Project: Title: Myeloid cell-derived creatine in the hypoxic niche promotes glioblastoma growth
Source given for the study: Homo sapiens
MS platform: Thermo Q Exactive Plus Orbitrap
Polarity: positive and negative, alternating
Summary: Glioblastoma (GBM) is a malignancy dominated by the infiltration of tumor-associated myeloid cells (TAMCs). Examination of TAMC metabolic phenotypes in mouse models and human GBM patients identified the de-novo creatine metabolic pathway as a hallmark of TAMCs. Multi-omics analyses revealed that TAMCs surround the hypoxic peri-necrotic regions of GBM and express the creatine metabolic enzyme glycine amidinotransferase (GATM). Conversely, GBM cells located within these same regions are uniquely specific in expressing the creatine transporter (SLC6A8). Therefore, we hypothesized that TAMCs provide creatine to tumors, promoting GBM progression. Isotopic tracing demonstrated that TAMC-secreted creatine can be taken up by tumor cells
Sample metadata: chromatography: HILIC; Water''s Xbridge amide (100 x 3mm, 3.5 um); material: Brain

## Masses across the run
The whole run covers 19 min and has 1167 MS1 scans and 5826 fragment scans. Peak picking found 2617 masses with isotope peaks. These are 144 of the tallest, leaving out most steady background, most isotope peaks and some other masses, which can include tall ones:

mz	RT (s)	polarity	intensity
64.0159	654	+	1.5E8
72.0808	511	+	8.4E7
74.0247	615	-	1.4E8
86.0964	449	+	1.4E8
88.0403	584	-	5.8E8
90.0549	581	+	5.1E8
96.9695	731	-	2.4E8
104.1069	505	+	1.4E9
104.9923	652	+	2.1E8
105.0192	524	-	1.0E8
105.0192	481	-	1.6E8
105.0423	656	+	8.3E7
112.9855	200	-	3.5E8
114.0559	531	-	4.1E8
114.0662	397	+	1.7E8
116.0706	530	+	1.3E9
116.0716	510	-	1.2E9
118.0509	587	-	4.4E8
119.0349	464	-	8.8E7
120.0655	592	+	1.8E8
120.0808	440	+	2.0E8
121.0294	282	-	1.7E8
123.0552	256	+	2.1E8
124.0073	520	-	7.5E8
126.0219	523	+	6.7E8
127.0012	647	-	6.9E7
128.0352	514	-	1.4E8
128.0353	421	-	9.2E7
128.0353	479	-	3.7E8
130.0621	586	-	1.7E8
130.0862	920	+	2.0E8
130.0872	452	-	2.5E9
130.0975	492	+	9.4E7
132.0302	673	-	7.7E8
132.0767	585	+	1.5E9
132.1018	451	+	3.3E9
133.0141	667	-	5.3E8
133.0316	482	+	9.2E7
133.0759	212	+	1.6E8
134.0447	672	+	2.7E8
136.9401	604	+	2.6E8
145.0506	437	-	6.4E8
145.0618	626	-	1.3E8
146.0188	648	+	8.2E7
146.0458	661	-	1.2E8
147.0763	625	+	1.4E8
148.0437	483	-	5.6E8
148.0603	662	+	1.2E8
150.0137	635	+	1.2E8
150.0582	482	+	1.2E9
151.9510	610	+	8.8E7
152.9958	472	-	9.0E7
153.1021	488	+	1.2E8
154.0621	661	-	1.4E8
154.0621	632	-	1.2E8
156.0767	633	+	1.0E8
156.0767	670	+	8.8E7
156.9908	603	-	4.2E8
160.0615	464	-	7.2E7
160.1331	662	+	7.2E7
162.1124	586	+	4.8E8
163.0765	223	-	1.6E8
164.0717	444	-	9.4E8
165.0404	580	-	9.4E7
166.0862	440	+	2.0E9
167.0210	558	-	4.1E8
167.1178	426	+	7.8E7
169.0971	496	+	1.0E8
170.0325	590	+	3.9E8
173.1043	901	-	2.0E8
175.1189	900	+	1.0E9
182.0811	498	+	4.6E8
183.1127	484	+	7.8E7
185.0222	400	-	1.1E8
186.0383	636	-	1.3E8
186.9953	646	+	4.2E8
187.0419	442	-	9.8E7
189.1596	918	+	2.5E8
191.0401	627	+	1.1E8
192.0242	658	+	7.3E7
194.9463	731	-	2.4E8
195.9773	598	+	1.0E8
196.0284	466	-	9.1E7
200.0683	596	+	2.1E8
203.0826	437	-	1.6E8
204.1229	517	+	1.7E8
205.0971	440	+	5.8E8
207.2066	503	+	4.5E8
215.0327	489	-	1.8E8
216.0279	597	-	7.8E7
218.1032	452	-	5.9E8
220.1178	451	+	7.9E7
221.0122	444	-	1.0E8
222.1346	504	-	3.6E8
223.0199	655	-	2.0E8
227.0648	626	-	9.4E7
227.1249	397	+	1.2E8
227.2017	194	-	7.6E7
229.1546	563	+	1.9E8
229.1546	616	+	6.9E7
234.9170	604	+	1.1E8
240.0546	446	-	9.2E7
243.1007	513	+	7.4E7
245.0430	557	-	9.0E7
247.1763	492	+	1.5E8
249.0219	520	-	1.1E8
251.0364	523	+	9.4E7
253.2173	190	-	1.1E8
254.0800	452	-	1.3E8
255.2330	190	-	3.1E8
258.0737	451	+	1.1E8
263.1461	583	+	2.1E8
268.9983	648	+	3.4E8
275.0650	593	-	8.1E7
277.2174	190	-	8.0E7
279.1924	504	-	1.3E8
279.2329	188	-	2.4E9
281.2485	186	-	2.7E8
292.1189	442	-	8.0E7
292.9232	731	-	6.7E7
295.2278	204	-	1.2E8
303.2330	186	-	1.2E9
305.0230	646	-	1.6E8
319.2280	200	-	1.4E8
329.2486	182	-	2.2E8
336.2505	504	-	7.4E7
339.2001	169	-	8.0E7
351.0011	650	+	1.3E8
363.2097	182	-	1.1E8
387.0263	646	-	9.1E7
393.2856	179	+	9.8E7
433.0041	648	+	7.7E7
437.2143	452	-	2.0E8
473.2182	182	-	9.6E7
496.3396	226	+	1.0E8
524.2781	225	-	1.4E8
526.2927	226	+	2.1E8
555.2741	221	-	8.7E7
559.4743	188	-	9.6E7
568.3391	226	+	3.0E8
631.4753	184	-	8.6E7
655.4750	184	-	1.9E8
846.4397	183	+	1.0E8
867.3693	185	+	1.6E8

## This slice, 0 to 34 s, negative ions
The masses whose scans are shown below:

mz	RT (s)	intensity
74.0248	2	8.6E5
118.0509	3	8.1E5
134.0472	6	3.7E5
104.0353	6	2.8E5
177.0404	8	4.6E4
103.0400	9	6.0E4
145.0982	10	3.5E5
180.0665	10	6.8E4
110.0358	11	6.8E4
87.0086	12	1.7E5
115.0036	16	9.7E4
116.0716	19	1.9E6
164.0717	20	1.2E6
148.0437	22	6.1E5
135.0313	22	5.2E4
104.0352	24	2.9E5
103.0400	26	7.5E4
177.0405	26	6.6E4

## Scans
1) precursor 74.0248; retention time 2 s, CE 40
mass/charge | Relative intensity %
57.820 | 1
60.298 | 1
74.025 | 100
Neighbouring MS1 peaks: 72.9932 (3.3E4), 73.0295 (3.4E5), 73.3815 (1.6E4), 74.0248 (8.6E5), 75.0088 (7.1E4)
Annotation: The ion is C2H4NO2-. May be an in-source fragment.

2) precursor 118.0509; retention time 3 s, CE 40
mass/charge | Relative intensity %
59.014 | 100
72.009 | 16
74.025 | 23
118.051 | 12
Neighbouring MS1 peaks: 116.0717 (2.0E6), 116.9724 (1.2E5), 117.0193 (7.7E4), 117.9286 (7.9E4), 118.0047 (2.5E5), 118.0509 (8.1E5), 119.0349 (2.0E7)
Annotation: C4H8NO3-; most likely C4H9NO3 as [M-H]-. No structure assigned. Class: Carboxylic acids and derivatives.
Peak assignments: 59.014 C2H3O2- (loss of C2H5NO); 72.009 C2H2NO2- (loss of C2H6O); 74.025 C2H4NO2- (loss of C2H4O); 118.051 C4H8NO3- (precursor)
Structure candidates for C4H9NO3 [M-H]-, most likely first: threonine, CC(O)C(N)C(=O)O 0.44; N-hydroxy-N-(2-hydroxyethyl)acetamide, CC(=O)N(O)CCO 0.09; .gamma.-Amino-.beta.-hydroxybutyric acid, NCC(O)CC(=O)O 0.08; N-ethoxy-N-hydroxyacetamide, CCON(O)C(C)=O 0.08; N-hydroxy-N-(1-hydroxyethyl)acetamide, CC(=O)N(O)C(C)O 0.05; other 0.26

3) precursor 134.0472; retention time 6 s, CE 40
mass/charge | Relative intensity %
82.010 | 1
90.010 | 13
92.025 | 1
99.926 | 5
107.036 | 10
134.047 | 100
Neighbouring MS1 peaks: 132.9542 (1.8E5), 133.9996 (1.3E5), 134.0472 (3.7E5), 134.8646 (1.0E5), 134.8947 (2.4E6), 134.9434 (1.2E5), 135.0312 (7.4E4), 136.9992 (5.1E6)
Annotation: The ion is C5H4N5-.
Peak assignments: 90.010 C4N3- (loss of CH4N2); 92.025 C4H2N3- (loss of CH2N2); 107.036 C4H3N4- (loss of HCN); 134.047 C5H4N5- (precursor)

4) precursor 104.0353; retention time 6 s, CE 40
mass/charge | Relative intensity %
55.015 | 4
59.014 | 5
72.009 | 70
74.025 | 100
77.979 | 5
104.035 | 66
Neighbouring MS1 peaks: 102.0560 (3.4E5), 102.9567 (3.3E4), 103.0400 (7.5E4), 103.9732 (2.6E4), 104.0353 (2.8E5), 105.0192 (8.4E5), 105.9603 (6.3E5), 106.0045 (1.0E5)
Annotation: Tentatively SERINE, NC(CO)C(=O)O or a related isomer (C3H7NO3, [M-H]-). Class: Carboxylic acids and derivatives.
Peak assignments: 59.014 C2H3O2- (loss of CH3NO); 72.009 C2H2NO2- (loss of CH4O); 74.025 C2H4NO2- (loss of CH2O); 104.035 C3H6NO3- (precursor)
Structure candidates for C3H7NO3 [M-H]-, most likely first: SERINE, NC(CO)C(=O)O 0.44; other 0.56

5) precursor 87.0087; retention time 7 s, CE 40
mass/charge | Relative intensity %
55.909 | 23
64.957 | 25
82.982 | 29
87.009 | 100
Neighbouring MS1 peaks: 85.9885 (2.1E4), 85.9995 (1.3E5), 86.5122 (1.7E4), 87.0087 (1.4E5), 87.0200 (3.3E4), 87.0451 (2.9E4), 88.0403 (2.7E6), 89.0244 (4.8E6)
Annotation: Best ion formula, uncertain: C3H3O3-.

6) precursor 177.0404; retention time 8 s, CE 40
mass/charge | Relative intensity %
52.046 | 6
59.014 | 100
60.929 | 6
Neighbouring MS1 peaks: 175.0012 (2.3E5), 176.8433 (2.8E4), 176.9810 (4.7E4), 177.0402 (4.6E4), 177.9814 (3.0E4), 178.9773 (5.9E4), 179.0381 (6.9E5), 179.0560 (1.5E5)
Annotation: The ion is C6H9O6-.
Peak assignments: 59.014 C2H3O2-

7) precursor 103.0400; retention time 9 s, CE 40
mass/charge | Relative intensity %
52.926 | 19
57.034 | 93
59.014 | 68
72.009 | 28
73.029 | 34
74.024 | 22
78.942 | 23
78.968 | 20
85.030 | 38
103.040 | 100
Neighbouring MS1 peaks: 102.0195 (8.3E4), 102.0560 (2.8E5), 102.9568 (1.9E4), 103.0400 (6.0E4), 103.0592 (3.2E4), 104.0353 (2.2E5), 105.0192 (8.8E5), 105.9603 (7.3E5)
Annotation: The ion is C4H7O3-.
Peak assignments: 57.034 C3H5O- (loss of CH2O2); 59.014 C2H3O2- (loss of C2H4O); 73.029 C3H5O2- (loss of CH2O); 85.030 C4H5O2- (loss of H2O); 103.040 C4H7O3- (precursor)

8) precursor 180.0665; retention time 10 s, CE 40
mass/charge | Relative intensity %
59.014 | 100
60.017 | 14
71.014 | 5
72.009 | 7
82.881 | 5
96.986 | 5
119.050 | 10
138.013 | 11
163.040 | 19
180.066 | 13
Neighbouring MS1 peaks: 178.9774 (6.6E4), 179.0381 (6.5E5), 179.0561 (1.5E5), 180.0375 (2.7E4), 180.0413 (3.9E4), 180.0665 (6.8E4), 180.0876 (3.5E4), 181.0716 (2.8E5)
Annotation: Small ions: 72.009 C2H2NO2-, 71.014 C3H3O2-, 59.014 C2H3O2-. No formula scored well. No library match. The spectrum may be mixed.

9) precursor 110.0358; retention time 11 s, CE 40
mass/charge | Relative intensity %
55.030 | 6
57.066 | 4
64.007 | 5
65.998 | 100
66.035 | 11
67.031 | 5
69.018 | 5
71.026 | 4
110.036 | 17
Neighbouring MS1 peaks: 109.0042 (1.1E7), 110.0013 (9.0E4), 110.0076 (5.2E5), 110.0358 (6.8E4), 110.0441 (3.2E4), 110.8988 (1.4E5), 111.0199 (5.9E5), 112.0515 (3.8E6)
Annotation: C4H4N3O-; most likely C4H5N3O as [M-H]-. No structure assigned.
Peak assignments: 55.030 C2H3N2- (loss of C2HNO); 65.998 C3NO- (loss of CH4N2); 67.031 C3H3N2- (loss of HNCO); 110.036 C4H4N3O- (precursor)
Structure candidates for C4H5N3O [M-H]-, most likely first: 5-amino-1H-pyridazin-4-one, Nc1c[nH]ncc1=O 0.06; 4-amino-1H-pyrimidin-6-one, Nc1cc(=O)[nH]cn1 0.05; other 0.89

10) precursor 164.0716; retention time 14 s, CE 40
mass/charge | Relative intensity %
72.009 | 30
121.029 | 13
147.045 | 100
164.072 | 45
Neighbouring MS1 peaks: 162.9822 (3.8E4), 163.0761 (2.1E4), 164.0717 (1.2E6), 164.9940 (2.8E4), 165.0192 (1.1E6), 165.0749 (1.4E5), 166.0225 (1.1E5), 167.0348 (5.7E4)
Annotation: Phenylalanine, NC(Cc1ccccc1)C(=O)O or a close isomer (C9H11NO2, [M-H]-). Class: Carboxylic acids and derivatives.
Peak assignments: 72.009 C2H2NO2- (loss of C7H8); 121.029 C7H5O2- (loss of C2H5N); 147.045 C9H7O2- (loss of NH3); 164.072 C9H10NO2- (precursor)
Structure candidates for C9H11NO2 [M-H]-, most likely first: Phenylalanine, NC(Cc1ccccc1)C(=O)O 0.48; other 0.52

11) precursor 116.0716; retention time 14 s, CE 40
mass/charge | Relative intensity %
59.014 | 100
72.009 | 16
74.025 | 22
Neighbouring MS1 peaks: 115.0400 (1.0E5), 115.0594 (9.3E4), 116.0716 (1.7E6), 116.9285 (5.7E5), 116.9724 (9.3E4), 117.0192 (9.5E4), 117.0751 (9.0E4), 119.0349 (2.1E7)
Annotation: The ion is C5H10NO2-. Class: Carboxylic acids and derivatives.
Peak assignments: 59.014 C2H3O2- (loss of C3H7N); 72.009 C2H2NO2- (loss of C3H8); 74.025 C2H4NO2- (loss of C3H6)

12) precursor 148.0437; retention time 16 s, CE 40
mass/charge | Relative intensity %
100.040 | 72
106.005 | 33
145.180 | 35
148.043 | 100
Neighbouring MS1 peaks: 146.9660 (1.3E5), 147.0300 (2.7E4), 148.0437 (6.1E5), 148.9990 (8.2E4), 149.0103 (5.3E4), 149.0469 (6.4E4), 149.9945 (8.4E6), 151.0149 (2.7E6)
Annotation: C5H10NO2S-; most likely C5H11NO2S as [M-H]-. No structure assigned.
Peak assignments: 100.040 C4H6NO2- (loss of CH4S); 148.043 C5H10NO2S- (precursor)
Structure candidates for C5H11NO2S [M-H]-, most likely first: Methionine, CSCCC(N)C(=O)O 0.30; other 0.70

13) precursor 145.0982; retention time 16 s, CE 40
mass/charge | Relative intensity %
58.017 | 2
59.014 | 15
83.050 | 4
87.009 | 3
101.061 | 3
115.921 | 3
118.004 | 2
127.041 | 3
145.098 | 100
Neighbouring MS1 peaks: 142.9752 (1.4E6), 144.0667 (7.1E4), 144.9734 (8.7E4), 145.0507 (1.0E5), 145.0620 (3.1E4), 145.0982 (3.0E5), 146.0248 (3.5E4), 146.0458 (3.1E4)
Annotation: The ion is C6H13N2O2-.
Peak assignments: 59.014 C2H3O2- (loss of C4H10N2); 83.050 C5H7O- (loss of CH6N2O); 101.061 C5H9O2- (loss of CH4N2); 145.098 C6H13N2O2- (precursor)

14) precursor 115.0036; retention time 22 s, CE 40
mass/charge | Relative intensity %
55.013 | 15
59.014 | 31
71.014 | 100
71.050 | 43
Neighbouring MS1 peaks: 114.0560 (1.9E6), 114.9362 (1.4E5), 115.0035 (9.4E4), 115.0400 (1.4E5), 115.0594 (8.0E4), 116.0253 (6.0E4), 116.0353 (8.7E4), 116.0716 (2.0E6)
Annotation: The ion is C4H3O4-.
Peak assignments: 59.014 C2H3O2- (loss of C2O2); 71.014 C3H3O2- (loss of CO2)

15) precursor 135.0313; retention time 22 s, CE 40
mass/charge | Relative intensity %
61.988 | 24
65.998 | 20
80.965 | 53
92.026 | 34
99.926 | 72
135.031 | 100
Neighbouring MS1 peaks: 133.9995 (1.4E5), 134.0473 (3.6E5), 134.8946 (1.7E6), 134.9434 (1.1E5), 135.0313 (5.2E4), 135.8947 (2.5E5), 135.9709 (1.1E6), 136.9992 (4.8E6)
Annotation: The ion is C5H3N4O-. The spectrum may be mixed.

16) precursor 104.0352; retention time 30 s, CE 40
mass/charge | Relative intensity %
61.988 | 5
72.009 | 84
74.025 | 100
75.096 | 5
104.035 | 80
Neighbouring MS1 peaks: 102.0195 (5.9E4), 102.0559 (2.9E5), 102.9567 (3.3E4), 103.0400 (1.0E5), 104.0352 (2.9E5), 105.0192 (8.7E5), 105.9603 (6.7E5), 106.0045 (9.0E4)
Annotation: Tentatively SERINE, NC(CO)C(=O)O (C3H7NO3, [M-H]-). Class: Carboxylic acids and derivatives.
Peak assignments: 72.009 C2H2NO2- (loss of CH4O); 74.025 C2H4NO2- (loss of CH2O); 104.035 C3H6NO3- (precursor)
Structure candidates for C3H7NO3 [M-H]-, most likely first: SERINE, NC(CO)C(=O)O 0.61; 2,3-dihydroxypropanamide, NC(=O)C(O)CO 0.04; other 0.35

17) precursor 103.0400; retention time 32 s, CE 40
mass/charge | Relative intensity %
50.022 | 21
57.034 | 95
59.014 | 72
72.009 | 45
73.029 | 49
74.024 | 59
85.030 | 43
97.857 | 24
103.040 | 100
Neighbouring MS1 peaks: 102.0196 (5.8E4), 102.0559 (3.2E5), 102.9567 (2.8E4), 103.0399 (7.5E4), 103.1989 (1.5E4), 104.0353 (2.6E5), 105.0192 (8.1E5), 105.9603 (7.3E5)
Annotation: The ion is C4H7O3-.
Peak assignments: 57.034 C3H5O- (loss of CH2O2); 59.014 C2H3O2- (loss of C2H4O); 73.029 C3H5O2- (loss of CH2O); 85.030 C4H5O2- (loss of H2O); 103.040 C4H7O3- (precursor)

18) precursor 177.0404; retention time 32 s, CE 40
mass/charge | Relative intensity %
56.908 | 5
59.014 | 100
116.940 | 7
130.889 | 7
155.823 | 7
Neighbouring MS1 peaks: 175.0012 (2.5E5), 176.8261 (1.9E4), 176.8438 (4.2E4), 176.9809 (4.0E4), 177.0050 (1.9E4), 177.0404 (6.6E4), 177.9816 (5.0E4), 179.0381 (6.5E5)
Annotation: The ion is C6H9O6-.
Peak assignments: 59.014 C2H3O2-

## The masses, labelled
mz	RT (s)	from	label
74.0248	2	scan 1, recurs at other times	probably C2H4NO2- (perhaps background, or a peak's tail)
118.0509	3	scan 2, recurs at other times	probably C4H9NO3 [M-H]- (perhaps background, or a peak's tail)
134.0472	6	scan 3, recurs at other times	C5H4N5- (perhaps background, or a peak's tail)
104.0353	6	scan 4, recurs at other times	tentatively SERINE or an isomer, C3H7NO3 [M-H]- (perhaps background, or a peak's tail)
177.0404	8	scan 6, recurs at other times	C6H9O6- (perhaps background, or a peak's tail)
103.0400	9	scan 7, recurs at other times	C4H7O3- (perhaps background, or a peak's tail)
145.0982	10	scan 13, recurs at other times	C6H13N2O2- (perhaps background, or a peak's tail)
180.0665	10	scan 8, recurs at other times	unknown (perhaps background, or a peak's tail)
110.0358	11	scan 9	probably C4H5N3O [M-H]-
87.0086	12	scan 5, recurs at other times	tentatively C3H3O3- (perhaps background, or a peak's tail)
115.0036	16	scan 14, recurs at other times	C4H3O4- (perhaps background, or a peak's tail)
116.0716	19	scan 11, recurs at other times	C5H10NO2- (perhaps background, or a peak's tail)
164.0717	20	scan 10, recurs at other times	Phenylalanine or an isomer, C9H11NO2 [M-H]- (perhaps background, or a peak's tail)
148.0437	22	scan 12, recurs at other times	probably C5H11NO2S [M-H]- (perhaps background, or a peak's tail)
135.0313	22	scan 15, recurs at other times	probably C5H3N4O- (the spectrum may be mixed) (perhaps background, or a peak's tail)
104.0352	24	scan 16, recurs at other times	tentatively SERINE, C3H7NO3 [M-H]- (perhaps background, or a peak's tail)
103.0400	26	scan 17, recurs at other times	C4H7O3- (perhaps background, or a peak's tail)
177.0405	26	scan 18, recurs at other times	C6H9O6- (perhaps background, or a peak's tail)